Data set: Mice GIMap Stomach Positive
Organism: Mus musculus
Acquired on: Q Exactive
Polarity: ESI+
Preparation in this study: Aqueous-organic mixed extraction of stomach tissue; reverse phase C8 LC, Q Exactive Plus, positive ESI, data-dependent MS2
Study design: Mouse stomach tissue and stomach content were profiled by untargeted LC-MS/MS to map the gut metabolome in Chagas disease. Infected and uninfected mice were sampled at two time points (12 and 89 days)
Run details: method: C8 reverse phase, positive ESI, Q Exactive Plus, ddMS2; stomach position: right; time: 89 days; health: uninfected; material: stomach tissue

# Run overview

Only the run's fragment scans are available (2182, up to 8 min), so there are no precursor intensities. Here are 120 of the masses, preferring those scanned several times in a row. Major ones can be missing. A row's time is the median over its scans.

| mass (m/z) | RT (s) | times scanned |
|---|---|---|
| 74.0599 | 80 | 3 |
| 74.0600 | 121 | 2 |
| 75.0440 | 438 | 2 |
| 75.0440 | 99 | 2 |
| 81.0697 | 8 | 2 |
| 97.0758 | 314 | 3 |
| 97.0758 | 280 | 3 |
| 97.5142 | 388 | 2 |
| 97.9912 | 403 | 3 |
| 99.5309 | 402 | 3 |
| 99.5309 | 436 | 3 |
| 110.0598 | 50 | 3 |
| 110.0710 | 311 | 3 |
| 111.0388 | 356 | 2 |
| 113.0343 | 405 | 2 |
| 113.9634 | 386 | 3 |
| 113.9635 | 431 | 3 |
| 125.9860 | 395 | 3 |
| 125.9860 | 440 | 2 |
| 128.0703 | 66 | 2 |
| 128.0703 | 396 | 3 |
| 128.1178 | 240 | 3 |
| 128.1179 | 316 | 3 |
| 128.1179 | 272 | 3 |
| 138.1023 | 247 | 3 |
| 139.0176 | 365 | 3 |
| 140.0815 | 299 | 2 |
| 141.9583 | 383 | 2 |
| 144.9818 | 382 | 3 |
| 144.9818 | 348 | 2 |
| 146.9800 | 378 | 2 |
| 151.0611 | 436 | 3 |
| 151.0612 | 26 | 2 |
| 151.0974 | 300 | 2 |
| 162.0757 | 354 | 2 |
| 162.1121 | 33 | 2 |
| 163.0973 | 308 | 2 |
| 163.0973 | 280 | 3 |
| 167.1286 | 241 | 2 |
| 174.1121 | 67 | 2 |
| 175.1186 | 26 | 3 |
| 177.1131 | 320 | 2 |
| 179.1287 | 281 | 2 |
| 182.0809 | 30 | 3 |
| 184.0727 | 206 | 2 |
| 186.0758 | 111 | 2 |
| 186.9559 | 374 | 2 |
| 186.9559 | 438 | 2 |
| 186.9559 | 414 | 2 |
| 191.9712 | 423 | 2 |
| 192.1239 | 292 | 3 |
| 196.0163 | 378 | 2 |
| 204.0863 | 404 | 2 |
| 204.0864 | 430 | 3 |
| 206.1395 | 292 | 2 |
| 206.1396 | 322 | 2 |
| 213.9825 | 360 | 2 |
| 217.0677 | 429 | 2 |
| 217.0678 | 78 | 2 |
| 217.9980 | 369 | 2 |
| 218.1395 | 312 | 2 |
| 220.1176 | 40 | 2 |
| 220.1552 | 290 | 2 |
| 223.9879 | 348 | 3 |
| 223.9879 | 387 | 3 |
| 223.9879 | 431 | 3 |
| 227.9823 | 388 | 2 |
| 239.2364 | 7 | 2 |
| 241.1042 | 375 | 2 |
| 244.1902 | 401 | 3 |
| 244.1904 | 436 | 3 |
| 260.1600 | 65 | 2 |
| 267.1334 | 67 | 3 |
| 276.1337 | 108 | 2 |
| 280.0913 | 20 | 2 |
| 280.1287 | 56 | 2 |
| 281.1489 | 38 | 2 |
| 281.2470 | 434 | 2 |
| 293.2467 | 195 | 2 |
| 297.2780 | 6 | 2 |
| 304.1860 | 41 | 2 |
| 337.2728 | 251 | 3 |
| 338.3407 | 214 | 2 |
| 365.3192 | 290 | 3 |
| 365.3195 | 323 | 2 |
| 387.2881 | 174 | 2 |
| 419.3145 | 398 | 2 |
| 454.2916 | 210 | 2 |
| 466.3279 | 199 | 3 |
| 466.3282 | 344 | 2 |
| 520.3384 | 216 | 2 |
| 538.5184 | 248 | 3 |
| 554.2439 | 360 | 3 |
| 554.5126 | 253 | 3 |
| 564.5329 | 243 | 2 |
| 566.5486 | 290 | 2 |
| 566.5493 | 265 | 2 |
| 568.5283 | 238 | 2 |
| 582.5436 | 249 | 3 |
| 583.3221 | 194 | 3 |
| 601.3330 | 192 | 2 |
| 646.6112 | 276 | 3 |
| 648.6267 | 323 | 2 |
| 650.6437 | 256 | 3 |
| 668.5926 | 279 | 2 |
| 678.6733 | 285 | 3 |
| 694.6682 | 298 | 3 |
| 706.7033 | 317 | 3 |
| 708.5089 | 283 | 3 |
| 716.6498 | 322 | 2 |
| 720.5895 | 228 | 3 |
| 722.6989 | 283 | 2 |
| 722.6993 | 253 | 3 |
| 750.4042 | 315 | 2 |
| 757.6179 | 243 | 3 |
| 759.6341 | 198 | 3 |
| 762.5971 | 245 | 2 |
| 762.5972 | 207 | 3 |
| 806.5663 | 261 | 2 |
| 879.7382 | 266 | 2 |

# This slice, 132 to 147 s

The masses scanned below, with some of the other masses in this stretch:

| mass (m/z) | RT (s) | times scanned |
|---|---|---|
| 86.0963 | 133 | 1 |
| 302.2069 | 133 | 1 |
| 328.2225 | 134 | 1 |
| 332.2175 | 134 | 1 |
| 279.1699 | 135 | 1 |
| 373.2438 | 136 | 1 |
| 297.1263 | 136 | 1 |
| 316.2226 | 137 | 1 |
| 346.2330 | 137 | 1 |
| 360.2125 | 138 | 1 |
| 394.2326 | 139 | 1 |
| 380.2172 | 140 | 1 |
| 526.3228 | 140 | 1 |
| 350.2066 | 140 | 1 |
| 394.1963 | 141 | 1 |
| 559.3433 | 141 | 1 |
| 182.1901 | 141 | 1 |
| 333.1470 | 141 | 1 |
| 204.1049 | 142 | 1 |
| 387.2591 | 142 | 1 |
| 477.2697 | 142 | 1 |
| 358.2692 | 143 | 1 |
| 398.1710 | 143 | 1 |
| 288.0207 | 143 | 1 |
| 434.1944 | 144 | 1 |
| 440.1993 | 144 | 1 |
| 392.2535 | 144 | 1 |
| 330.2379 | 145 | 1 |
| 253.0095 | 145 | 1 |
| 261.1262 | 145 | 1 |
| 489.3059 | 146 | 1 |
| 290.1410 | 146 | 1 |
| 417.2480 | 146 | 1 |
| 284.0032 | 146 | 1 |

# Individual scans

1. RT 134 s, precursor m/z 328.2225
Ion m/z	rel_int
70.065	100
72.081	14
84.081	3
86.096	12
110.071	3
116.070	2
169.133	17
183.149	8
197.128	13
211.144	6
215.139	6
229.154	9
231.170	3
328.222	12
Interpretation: Tentatively Diprotin B, CC(C)CC(NC(=O)C1CCCN1C(=O)C(N)C(C)C)C(=O)O or a related isomer (C16H29N3O4, [M+H]+). Confidence 0.52. Likely class: Carboxylic acids and derivatives.
Candidates for C16H29N3O4 [M+H]+, with the chance of each: Diprotin B, CC(C)CC(NC(=O)C1CCCN1C(=O)C(N)C(C)C)C(=O)O 0.30 | CCC(C)C(NC(=O)C1CCCN1C(=O)C(N)C(C)C)C(=O)O 0.11 | none of these 0.59
Peak assignments: 70.065: C4H8N+ | 72.081: C4H10N+ | 86.096: C5H12N+ | 169.133: C9H17N2O+ loss of C7H13NO3 | 183.149: C10H19N2O+ loss of C6H11NO3 | 197.128: C10H17N2O2+ loss of C6H13NO2 | 211.144: C11H19N2O2+ loss of C5H11NO2 | 215.139: C10H19N2O3+ loss of C6H11NO | 229.154: C11H21N2O3+ loss of C5H9NO | 328.222: precursor

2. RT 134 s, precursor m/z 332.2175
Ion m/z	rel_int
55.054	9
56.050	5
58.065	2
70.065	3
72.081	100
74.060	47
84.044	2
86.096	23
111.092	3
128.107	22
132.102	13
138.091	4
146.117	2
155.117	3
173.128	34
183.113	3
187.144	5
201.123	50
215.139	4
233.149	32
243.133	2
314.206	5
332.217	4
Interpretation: C15H30N3O5+; most likely C15H29N3O5 as [M+H]+. No structure assigned. Confidence 0.97. Likely class: Polypeptides.
Candidates for C15H29N3O5 [M+H]+, with the chance of each: Leu-Thr-Val, CC(C)CC(N)C(=O)NC(C(=O)NC(C(=O)O)C(C)C)C(C)O 0.07 | Val-Thr-Leu, CC(C)CC(NC(=O)C(NC(=O)C(N)C(C)C)C(C)O)C(=O)O 0.07 | none of these 0.86
Peak assignments: 55.054: C4H7+ | 56.050: C3H6N+ | 72.081: C4H10N+ | 74.060: C3H8NO+ | 86.096: C5H12N+ | 128.107: C7H14NO+ | 132.102: C6H14NO2+ | 173.128: C8H17N2O2+ loss of C7H13NO3 | 187.144: C9H19N2O2+ loss of C6H11NO3 | 201.123: C9H17N2O3+ loss of C6H13NO2 | 233.149: C10H21N2O4+ loss of C5H9NO | 314.206: C15H28N3O4+ loss of H2O | 332.217: precursor

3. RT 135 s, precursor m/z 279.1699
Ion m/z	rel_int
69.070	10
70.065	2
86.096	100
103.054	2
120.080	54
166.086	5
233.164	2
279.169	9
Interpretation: Tentatively H-Leu-Phe-OH, CC(C)CC(N)C(=O)NC(Cc1ccccc1)C(=O)O or a related isomer (C15H22N2O3, [M+H]+). Confidence 0.53. Likely class: Carboxylic acids and derivatives.
Peak assignments: 69.070: C5H9+ | 86.096: C5H12N+ loss of C10H11NO3 | 120.080: C8H10N+ loss of C7H13NO3 | 166.086: C9H12NO2+ loss of C6H11NO | 279.169: precursor

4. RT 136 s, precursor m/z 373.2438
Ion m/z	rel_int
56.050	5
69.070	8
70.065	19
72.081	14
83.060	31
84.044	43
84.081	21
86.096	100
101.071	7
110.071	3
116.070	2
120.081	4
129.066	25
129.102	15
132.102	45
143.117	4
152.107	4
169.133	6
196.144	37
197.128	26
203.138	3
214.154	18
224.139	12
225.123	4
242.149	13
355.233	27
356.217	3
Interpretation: C17H33N4O5+; most likely C17H32N4O5 as [M+H]+. No structure assigned. Confidence 1.00.
Candidates for C17H32N4O5 [M+H]+, with the chance of each: Gln-Ile-Leu, CCC(C)C(NC(=O)C(N)CCC(N)=O)C(=O)NC(CC(C)C)C(=O)O 0.08 | Gln-Leu-Ile, CCC(C)C(NC(=O)C(CC(C)C)NC(=O)C(N)CCC(N)=O)C(=O)O 0.05 | Gln-Leu-Leu, CC(C)CC(NC(=O)C(CC(C)C)NC(=O)C(N)CCC(N)=O)C(=O)O 0.05 | none of these 0.82
Peak assignments: 56.050: C3H6N+ | 69.070: C5H9+ | 70.065: C4H8N+ | 72.081: C4H10N+ | 83.060: C4H7N2+ | 84.044: C4H6NO+ | 84.081: C5H10N+ | 86.096: C5H12N+ | 101.071: C4H9N2O+ | 120.081: C8H10N+ | 129.066: C5H9N2O2+ | 129.102: C6H13N2O+ | 132.102: C6H14NO2+ | 152.107: C9H14NO+ | 169.133: C9H17N2O+ | 196.144: C10H18N3O+ loss of C7H15NO4 | 197.128: C10H17N2O2+ loss of C7H16N2O3 | 214.154: C10H20N3O2+ loss of C7H13NO3 | 224.139: C11H18N3O2+ loss of C6H15NO3 | 225.123: C11H17N2O3+ loss of C6H16N2O2 | 242.149: C11H20N3O3+ loss of C6H13NO2 | 355.233: C17H31N4O4+ loss of H2O

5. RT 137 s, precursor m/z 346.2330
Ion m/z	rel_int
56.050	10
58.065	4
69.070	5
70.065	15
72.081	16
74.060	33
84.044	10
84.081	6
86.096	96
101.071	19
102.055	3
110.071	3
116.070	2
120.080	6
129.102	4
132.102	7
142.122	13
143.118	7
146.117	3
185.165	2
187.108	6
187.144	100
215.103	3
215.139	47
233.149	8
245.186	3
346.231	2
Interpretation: C16H32N3O5+; most likely C16H31N3O5 as [M+H]+. No structure assigned. Confidence 0.99. Likely class: Polypeptides.
Candidates for C16H31N3O5 [M+H]+, with the chance of each: Thr-Ile-Ile, CCC(C)C(NC(=O)C(NC(=O)C(N)C(C)O)C(C)CC)C(=O)O 0.13 | Thr-Ile-Leu, CCC(C)C(NC(=O)C(N)C(C)O)C(=O)NC(CC(C)C)C(=O)O 0.07 | Thr-Leu-Ile, CCC(C)C(NC(=O)C(CC(C)C)NC(=O)C(N)C(C)O)C(=O)O 0.05 | none of these 0.75
Peak assignments: 56.050: C3H6N+ | 58.065: C3H8N+ | 69.070: C5H9+ | 70.065: C4H8N+ | 72.081: C4H10N+ | 74.060: C3H8NO+ | 84.044: C4H6NO+ | 84.081: C5H10N+ | 86.096: C5H12N+ | 101.071: C4H9N2O+ | 120.080: C8H10N+ | 132.102: C6H14NO2+ | 142.122: C8H16NO+ | 143.118: C7H15N2O+ | 187.108: C8H15N2O3+ loss of C8H17NO2 | 187.144: C9H19N2O2+ loss of C7H13NO3 | 215.139: C10H19N2O3+ loss of C6H13NO2 | 233.149: C10H21N2O4+ loss of C6H11NO | 346.231: precursor

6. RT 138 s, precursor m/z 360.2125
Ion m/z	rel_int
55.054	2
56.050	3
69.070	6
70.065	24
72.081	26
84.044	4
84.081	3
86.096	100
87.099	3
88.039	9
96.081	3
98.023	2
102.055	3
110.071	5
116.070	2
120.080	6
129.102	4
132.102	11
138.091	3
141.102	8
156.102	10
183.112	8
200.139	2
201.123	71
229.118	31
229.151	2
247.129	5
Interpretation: C16H30N3O6+; most likely C16H29N3O6 as [M+H]+. No structure assigned. Confidence 0.98.
Candidates for C16H29N3O6 [M+H]+, with the chance of each: Ile-Asp-Ile, CCC(C)C(N)C(=O)NC(CC(=O)O)C(=O)NC(C(=O)O)C(C)CC 0.13 | Leu-Asp-Ile, CCC(C)C(NC(=O)C(CC(=O)O)NC(=O)C(N)CC(C)C)C(=O)O 0.08 | Ile-Asp-Leu, CCC(C)C(N)C(=O)NC(CC(=O)O)C(=O)NC(CC(C)C)C(=O)O 0.06 | Leu-Asp-Leu, CC(C)CC(N)C(=O)NC(CC(=O)O)C(=O)NC(CC(C)C)C(=O)O 0.06 | none of these 0.67
Peak assignments: 69.070: C5H9+ | 70.065: C4H8N+ | 72.081: C4H10N+ | 84.044: C4H6NO+ | 86.096: C5H12N+ | 88.039: C3H6NO2+ | 110.071: C5H8N3+ | 120.080: C8H10N+ | 129.102: C6H13N2O+ | 132.102: C6H14NO2+ | 141.102: C7H13N2O+ | 156.102: C8H14NO2+ | 183.112: C9H15N2O2+ loss of C7H15NO4 | 201.123: C9H17N2O3+ loss of C7H13NO3 | 229.118: C10H17N2O4+ loss of C6H13NO2 | 247.129: C10H19N2O5+ loss of C6H11NO

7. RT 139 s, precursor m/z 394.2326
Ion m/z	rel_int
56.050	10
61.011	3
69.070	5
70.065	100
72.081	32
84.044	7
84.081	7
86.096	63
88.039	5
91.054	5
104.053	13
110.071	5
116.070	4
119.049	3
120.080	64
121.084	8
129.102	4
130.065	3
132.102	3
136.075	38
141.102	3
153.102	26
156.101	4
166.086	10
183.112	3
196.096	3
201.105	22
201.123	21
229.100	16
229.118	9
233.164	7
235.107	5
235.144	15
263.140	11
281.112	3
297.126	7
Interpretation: Tentatively Tyr-Val-Ile, CCC(C)C(NC(=O)C(NC(=O)C(N)Cc1ccc(O)cc1)C(C)C)C(=O)O or a related isomer (C20H31N3O5, [M+H]+). Confidence 0.51.
Candidates for C20H31N3O5 [M+H]+, with the chance of each: Tyr-Val-Ile, CCC(C)C(NC(=O)C(NC(=O)C(N)Cc1ccc(O)cc1)C(C)C)C(=O)O 0.20 | Tyr-Val-Leu, CC(C)CC(NC(=O)C(NC(=O)C(N)Cc1ccc(O)cc1)C(C)C)C(=O)O 0.04 | none of these 0.76
Peak assignments: 56.050: C3H6N+ | 69.070: C5H9+ | 70.065: C4H8N+ | 72.081: C4H10N+ | 84.044: C4H6NO+ | 84.081: C5H10N+ | 86.096: C5H12N+ | 88.039: C3H6NO2+ | 91.054: C7H7+ | 110.071: C5H8N3+ | 120.080: C8H10N+ | 129.102: C6H13N2O+ | 136.075: C8H10NO+ | 153.102: C8H13N2O+ | 166.086: C9H12NO2+ | 201.123: C9H17N2O3+ loss of C11H15NO2 | 229.118: C10H17N2O4+ loss of C10H15NO | 233.164: C14H21N2O+ loss of C6H11NO4 | 235.107: C12H15N2O3+ loss of C8H17NO2 | 235.144: C13H19N2O2+ loss of C7H13NO3

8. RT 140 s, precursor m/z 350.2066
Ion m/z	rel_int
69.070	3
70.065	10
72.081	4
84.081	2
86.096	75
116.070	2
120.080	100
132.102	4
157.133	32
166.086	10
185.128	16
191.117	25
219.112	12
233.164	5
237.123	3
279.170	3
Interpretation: C18H28N3O4+; most likely C18H27N3O4 as [M+H]+. No structure assigned. Confidence 0.99.
Candidates for C18H27N3O4 [M+H]+, with the chance of each: Ala-Phe-Leu, CC(C)CC(NC(=O)C(Cc1ccccc1)NC(=O)C(C)N)C(=O)O 0.16 | Ala-Phe-Ile, CCC(C)C(NC(=O)C(Cc1ccccc1)NC(=O)C(C)N)C(=O)O 0.12 | none of these 0.72
Peak assignments: 70.065: C4H8N+ | 72.081: C4H10N+ | 86.096: C5H12N+ | 120.080: C8H10N+ | 157.133: C8H17N2O+ loss of C10H11NO3 | 166.086: C9H12NO2+ loss of C9H16N2O2 | 185.128: C9H17N2O2+ loss of C9H11NO2 | 191.117: C11H15N2O+ loss of C7H13NO3 | 219.112: C12H15N2O2+ loss of C6H13NO2 | 233.164: C14H21N2O+ loss of C4H7NO3

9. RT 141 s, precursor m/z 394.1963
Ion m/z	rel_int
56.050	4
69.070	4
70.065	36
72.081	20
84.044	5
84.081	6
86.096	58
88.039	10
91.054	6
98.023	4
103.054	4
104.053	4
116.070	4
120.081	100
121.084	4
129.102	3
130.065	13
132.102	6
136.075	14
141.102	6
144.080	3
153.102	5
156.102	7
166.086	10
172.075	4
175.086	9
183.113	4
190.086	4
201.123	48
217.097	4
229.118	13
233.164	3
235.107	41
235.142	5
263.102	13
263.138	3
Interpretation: C19H28N3O6+; most likely C19H27N3O6 as [M+H]+. No structure assigned. Confidence 0.99. Likely class: Polypeptides.
Candidates for C19H27N3O6 [M+H]+, with the chance of each: Asp-Phe-Ile, CCC(C)C(NC(=O)C(Cc1ccccc1)NC(=O)C(N)CC(=O)O)C(=O)O 0.17 | Asp-Ile-Phe, CCC(C)C(NC(=O)C(N)CC(=O)O)C(=O)NC(Cc1ccccc1)C(=O)O 0.04 | none of these 0.79
Peak assignments: 69.070: C5H9+ | 70.065: C4H8N+ | 72.081: C4H10N+ | 84.044: C4H6NO+ | 84.081: C5H10N+ | 86.096: C5H12N+ | 88.039: C3H6NO2+ | 91.054: C7H7+ | 98.023: C4H4NO2+ | 120.081: C8H10N+ | 130.065: C9H8N+ | 132.102: C6H14NO2+ | 136.075: C8H10NO+ | 141.102: C7H13N2O+ | 153.102: C8H13N2O+ | 156.102: C8H14NO2+ | 166.086: C9H12NO2+ | 172.075: C11H10NO+ | 175.086: C10H11N2O+ | 201.123: C9H17N2O3+ loss of C10H11NO3 | 229.118: C10H17N2O4+ loss of C9H11NO2 | 235.107: C12H15N2O3+ loss of C7H13NO3 | 263.102: C13H15N2O4+ loss of C6H13NO2

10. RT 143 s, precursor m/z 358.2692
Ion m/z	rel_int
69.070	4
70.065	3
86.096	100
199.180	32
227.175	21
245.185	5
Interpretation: C18H36N3O4+; most likely C18H35N3O4 as [M+H]+. No structure assigned. Confidence 0.99.
Candidates for C18H35N3O4 [M+H]+, with the chance of each: Leu-leu-leu, CC(C)CC(N)C(=O)NC(CC(C)C)C(=O)NC(CC(C)C)C(=O)O 0.15 | Ile-Ile-Ile, CCC(C)C(N)C(=O)NC(C(=O)NC(C(=O)O)C(C)CC)C(C)CC 0.04 | none of these 0.81
Peak assignments: 69.070: C5H9+ | 86.096: C5H12N+ | 199.180: C11H23N2O+ loss of C7H13NO3 | 227.175: C12H23N2O2+ loss of C6H13NO2 | 245.185: C12H25N2O3+ loss of C6H11NO

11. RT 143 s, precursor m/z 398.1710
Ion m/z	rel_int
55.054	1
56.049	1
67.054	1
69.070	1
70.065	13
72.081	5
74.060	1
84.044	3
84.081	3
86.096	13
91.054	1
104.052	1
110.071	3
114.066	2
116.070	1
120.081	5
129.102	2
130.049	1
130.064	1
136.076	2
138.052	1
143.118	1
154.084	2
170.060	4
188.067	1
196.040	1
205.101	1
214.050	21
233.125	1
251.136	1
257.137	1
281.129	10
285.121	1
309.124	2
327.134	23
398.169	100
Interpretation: Best ion formula, uncertain: C16H29N3NaO5S+. Confidence 0.65.
Peak assignments: 56.049: C3H6N+ | 70.065: C4H8N+ | 72.081: C4H10N+ | 84.044: C4H6NO+ | 84.081: C5H10N+ | 86.096: C5H12N+ | 104.052: C4H10NS+ | 110.071: C5H8N3+ | 114.066: C4H8N3O+ | 116.070: C5H10NO2+ | 120.081: C8H10N+ | 129.102: C6H13N2O+ | 130.064: C9H8N+ | 136.076: C8H10NO+ | 154.084: C6H13NNaO2+ | 188.067: C9H11NNaO2+ | 214.050: C7H13NNaO3S+ loss of C9H16N2O2 | 251.136: C11H20N2NaO3+ loss of C5H9NO2S | 281.129: C12H22N2NaO2S+ loss of C4H7NO3 | 309.124: C13H22N2NaO3S+ loss of C3H7NO2 | 327.134: C13H24N2NaO4S+ loss of C3H5NO | 398.169: precursor

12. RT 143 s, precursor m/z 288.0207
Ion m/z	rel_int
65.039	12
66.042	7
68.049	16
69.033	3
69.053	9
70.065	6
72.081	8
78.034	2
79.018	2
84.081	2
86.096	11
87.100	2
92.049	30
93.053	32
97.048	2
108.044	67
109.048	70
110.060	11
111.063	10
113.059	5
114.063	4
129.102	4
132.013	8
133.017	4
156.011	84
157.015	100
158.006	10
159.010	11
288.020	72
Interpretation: Tentatively Cc1onc(NS(=O)(=O)c2ccc(N)cc2)c1Cl (C10H10ClN3O3S, [M+H]+). This scan alone may not settle the call. Confidence 0.51.
Candidates for C10H10ClN3O3S [M+H]+, with the chance of each: Cc1onc(NS(=O)(=O)c2ccc(N)cc2)c1Cl 0.51 | none of these 0.49
Peak assignments: 65.039: C5H5+ | 68.049: C4H6N+ | 70.065: C4H8N+ | 92.049: C6H6N+ loss of C4H5ClN2O3S | 108.044: C6H6NO+ loss of C4H5ClN2O2S | 110.060: C6H8NO+ loss of C4H3ClN2O2S | 113.059: C6H9O2+ loss of C4H2ClN3OS | 156.011: C6H6NO2S+ loss of C4H5ClN2O | 159.010: C6H7O3S+ loss of C4H4ClN3 | 288.020: precursor

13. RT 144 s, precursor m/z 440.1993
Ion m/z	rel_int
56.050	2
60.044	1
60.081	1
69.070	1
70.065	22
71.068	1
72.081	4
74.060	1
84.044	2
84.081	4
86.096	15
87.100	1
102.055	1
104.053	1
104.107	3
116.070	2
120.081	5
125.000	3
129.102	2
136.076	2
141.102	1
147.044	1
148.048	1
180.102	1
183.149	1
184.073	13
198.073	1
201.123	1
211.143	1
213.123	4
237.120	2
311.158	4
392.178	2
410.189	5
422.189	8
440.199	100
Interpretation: Neutral losses: H2O to 422.189, CH2O to 410.189, C5H7NO3 to 311.158. Low-mass fragments fit 136.076 C8H10NO+, 129.102 C6H13N2O+, 120.081 C8H10N+, 116.070 C5H10NO2+, 104.107 C5H14NO+, 86.096 C5H12N+, 84.081 C5H10N+, 84.044 C4H6NO+, 72.081 C4H10N+, 70.065 C4H8N+, 56.050 C3H6N+. Possible markers: 120.081 (phenylalanine immonium), 84.081 (lysine or pipecolate immonium), 70.065 (proline immonium).

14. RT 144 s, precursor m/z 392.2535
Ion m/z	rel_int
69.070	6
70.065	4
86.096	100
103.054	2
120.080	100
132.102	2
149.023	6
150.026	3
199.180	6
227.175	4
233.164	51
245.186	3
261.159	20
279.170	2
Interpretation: C21H34N3O4+; most likely C21H33N3O4 as [M+H]+. No structure assigned. Confidence 1.00. Likely class: Polypeptides.
Candidates for C21H33N3O4 [M+H]+, with the chance of each: Ile-Phe-Ile, CCC(C)C(N)C(=O)NC(Cc1ccccc1)C(=O)NC(C(=O)O)C(C)CC 0.09 | Leu-Phe-Ile, CCC(C)C(NC(=O)C(Cc1ccccc1)NC(=O)C(N)CC(C)C)C(=O)O 0.07 | Leu-Phe-Leu, CC(C)CC(N)C(=O)NC(Cc1ccccc1)C(=O)NC(CC(C)C)C(=O)O 0.05 | Ile-Phe-Leu, CCC(C)C(N)C(=O)NC(Cc1ccccc1)C(=O)NC(CC(C)C)C(=O)O 0.03 | none of these 0.76
Peak assignments: 69.070: C5H9+ | 86.096: C5H12N+ | 120.080: C8H10N+ | 149.023: C8H5O3+ | 199.180: C11H23N2O+ loss of C10H11NO3 | 233.164: C14H21N2O+ loss of C7H13NO3 | 261.159: C15H21N2O2+ loss of C6H13NO2

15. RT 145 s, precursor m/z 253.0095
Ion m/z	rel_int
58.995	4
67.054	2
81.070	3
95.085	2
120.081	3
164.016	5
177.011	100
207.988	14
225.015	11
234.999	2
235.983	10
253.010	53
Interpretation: Tentatively Oc1ccc2nc(C3=NC(O)CS3)sc2c1 (C10H8N2O2S2, [M+H]+). Confidence 0.62. Likely class: Benzothiazoles.
Candidates for C10H8N2O2S2 [M+H]+, with the chance of each: Oc1ccc2nc(C3=NC(O)CS3)sc2c1 0.62 | Oc1cccc2sc(C3=NC(O)CS3)nc12 (in silico) 0.03 | none of these 0.35
Peak assignments: 58.995: C2H3S+ loss of C8H6N2O2S | 164.016: C8H6NOS+ loss of C2H3NOS | 177.011: C8H5N2OS+ loss of C2H4OS | 207.988: C9H6NOS2+ loss of CH3NO | 225.015: C9H9N2OS2+ loss of CO | 235.983: C10H6NO2S2+ loss of NH3 | 253.010: precursor

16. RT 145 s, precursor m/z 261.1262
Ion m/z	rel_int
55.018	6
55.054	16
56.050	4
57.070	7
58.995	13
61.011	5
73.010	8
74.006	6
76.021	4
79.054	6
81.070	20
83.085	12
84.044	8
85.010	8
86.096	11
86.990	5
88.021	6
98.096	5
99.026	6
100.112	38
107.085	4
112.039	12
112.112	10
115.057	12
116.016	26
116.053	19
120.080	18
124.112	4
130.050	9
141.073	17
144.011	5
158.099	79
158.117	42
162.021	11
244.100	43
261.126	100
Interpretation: Tentatively 2-[(2-pentyl-1,3-thiazolidine-4-carbonyl)amino]acetic acid, CCCCCC1NC(C(=O)NCC(=O)O)CS1 or a related isomer (C11H20N2O3S, [M+H]+). Confidence 0.65. Likely class: Carboxylic acids and derivatives.
Peak assignments: 55.018: C3H3O+ | 55.054: C4H7+ | 56.050: C3H6N+ | 57.070: C4H9+ | 58.995: C2H3S+ | 61.011: C2H5S+ | 73.010: C3H5S+ loss of C8H16N2O3 | 74.006: C2H4NS+ loss of C9H17NO3 | 76.021: C2H6NS+ loss of C9H15NO3 | 79.054: C6H7+ loss of C5H14N2O3S | 81.070: C6H9+ loss of C5H12N2O3S | 83.085: C6H11+ loss of C5H10N2O3S | 84.044: C4H6NO+ loss of C7H15NO2S | 85.010: C4H5S+ loss of C7H16N2O3 | 86.096: C5H12N+ loss of C6H9NO3S | 86.990: C3H3OS+ loss of C8H18N2O2 | 88.021: C3H6NS+ loss of C8H15NO3 | 98.096: C6H12N+ loss of C5H9NO3S | 99.026: C5H7S+ loss of C6H14N2O3 | 100.112: C6H14N+ loss of C5H7NO3S | 107.085: C8H11+ loss of C3H10N2O3S | 112.039: C5H6NO2+ loss of C6H15NOS | 112.112: C7H14N+ loss of C4H7NO3S | 115.057: C6H11S+ loss of C5H10N2O3 | 116.016: C4H6NOS+ loss of C7H15NO2 | 116.053: C5H10NS+ loss of C6H11NO3 | 120.080: C8H10N+ | 124.112: C8H14N+ loss of C3H7NO3S | 130.050: C5H8NO3+ loss of C6H13NS | 141.073: C8H13S+ loss of C3H8N2O3 | 144.011: C5H6NO2S+ loss of C6H15NO | 158.099: C8H16NS+ loss of C3H5NO3 | 158.117: C8H16NO2+ loss of C3H5NOS | 162.021: C5H8NO3S+ loss of C6H13N | 244.100: C11H18NO3S+ loss of NH3 | 261.126: precursor

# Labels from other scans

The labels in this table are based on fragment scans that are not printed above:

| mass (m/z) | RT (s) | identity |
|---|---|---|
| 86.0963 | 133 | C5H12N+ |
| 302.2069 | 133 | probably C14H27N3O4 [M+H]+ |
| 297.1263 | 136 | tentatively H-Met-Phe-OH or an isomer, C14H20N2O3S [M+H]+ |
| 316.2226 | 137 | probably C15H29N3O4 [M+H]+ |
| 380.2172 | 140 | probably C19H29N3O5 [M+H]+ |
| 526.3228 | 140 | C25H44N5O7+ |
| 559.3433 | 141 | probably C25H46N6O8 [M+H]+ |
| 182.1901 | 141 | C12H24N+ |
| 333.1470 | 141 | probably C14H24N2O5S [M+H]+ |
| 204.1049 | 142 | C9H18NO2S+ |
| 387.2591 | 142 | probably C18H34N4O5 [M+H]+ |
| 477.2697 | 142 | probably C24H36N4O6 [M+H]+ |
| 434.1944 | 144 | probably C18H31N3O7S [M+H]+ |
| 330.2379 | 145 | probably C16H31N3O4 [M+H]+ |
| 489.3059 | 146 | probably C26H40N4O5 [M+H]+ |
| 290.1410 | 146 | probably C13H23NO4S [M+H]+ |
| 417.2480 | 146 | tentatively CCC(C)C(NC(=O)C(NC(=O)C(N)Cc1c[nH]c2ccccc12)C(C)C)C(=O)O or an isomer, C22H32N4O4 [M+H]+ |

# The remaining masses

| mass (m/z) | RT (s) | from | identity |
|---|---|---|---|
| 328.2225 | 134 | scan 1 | tentatively Diprotin B or an isomer, C16H29N3O4 [M+H]+ |
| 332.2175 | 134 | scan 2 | probably C15H29N3O5 [M+H]+ |
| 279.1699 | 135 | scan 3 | tentatively H-Leu-Phe-OH or an isomer, C15H22N2O3 [M+H]+ |
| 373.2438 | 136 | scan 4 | probably C17H32N4O5 [M+H]+ |
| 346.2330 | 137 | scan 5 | probably C16H31N3O5 [M+H]+ |
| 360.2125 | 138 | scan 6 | probably C16H29N3O6 [M+H]+ |
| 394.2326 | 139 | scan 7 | tentatively Tyr-Val-Ile or an isomer, C20H31N3O5 [M+H]+ |
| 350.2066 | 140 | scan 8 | probably C18H27N3O4 [M+H]+ |
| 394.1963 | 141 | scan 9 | probably C19H27N3O6 [M+H]+ |
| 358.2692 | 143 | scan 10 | probably C18H35N3O4 [M+H]+ |
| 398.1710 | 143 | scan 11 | tentatively C16H29N3NaO5S+ |
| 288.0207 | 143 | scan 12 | tentatively Cc1onc(NS(=O)(=O)c2ccc(N)cc2)c1Cl, C10H10ClN3O3S [M+H]+, often an added standard |
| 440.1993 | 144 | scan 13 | unknown |
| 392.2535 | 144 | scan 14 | probably C21H33N3O4 [M+H]+ |
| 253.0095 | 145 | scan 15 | tentatively Oc1ccc2nc(C3=NC(O)CS3)sc2c1, C10H8N2O2S2 [M+H]+ |
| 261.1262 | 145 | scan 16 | tentatively 2-[(2-pentyl-1,3-thiazolidine-4-carbonyl)amino]acetic acid or an isomer, C11H20N2O3S [M+H]+ |
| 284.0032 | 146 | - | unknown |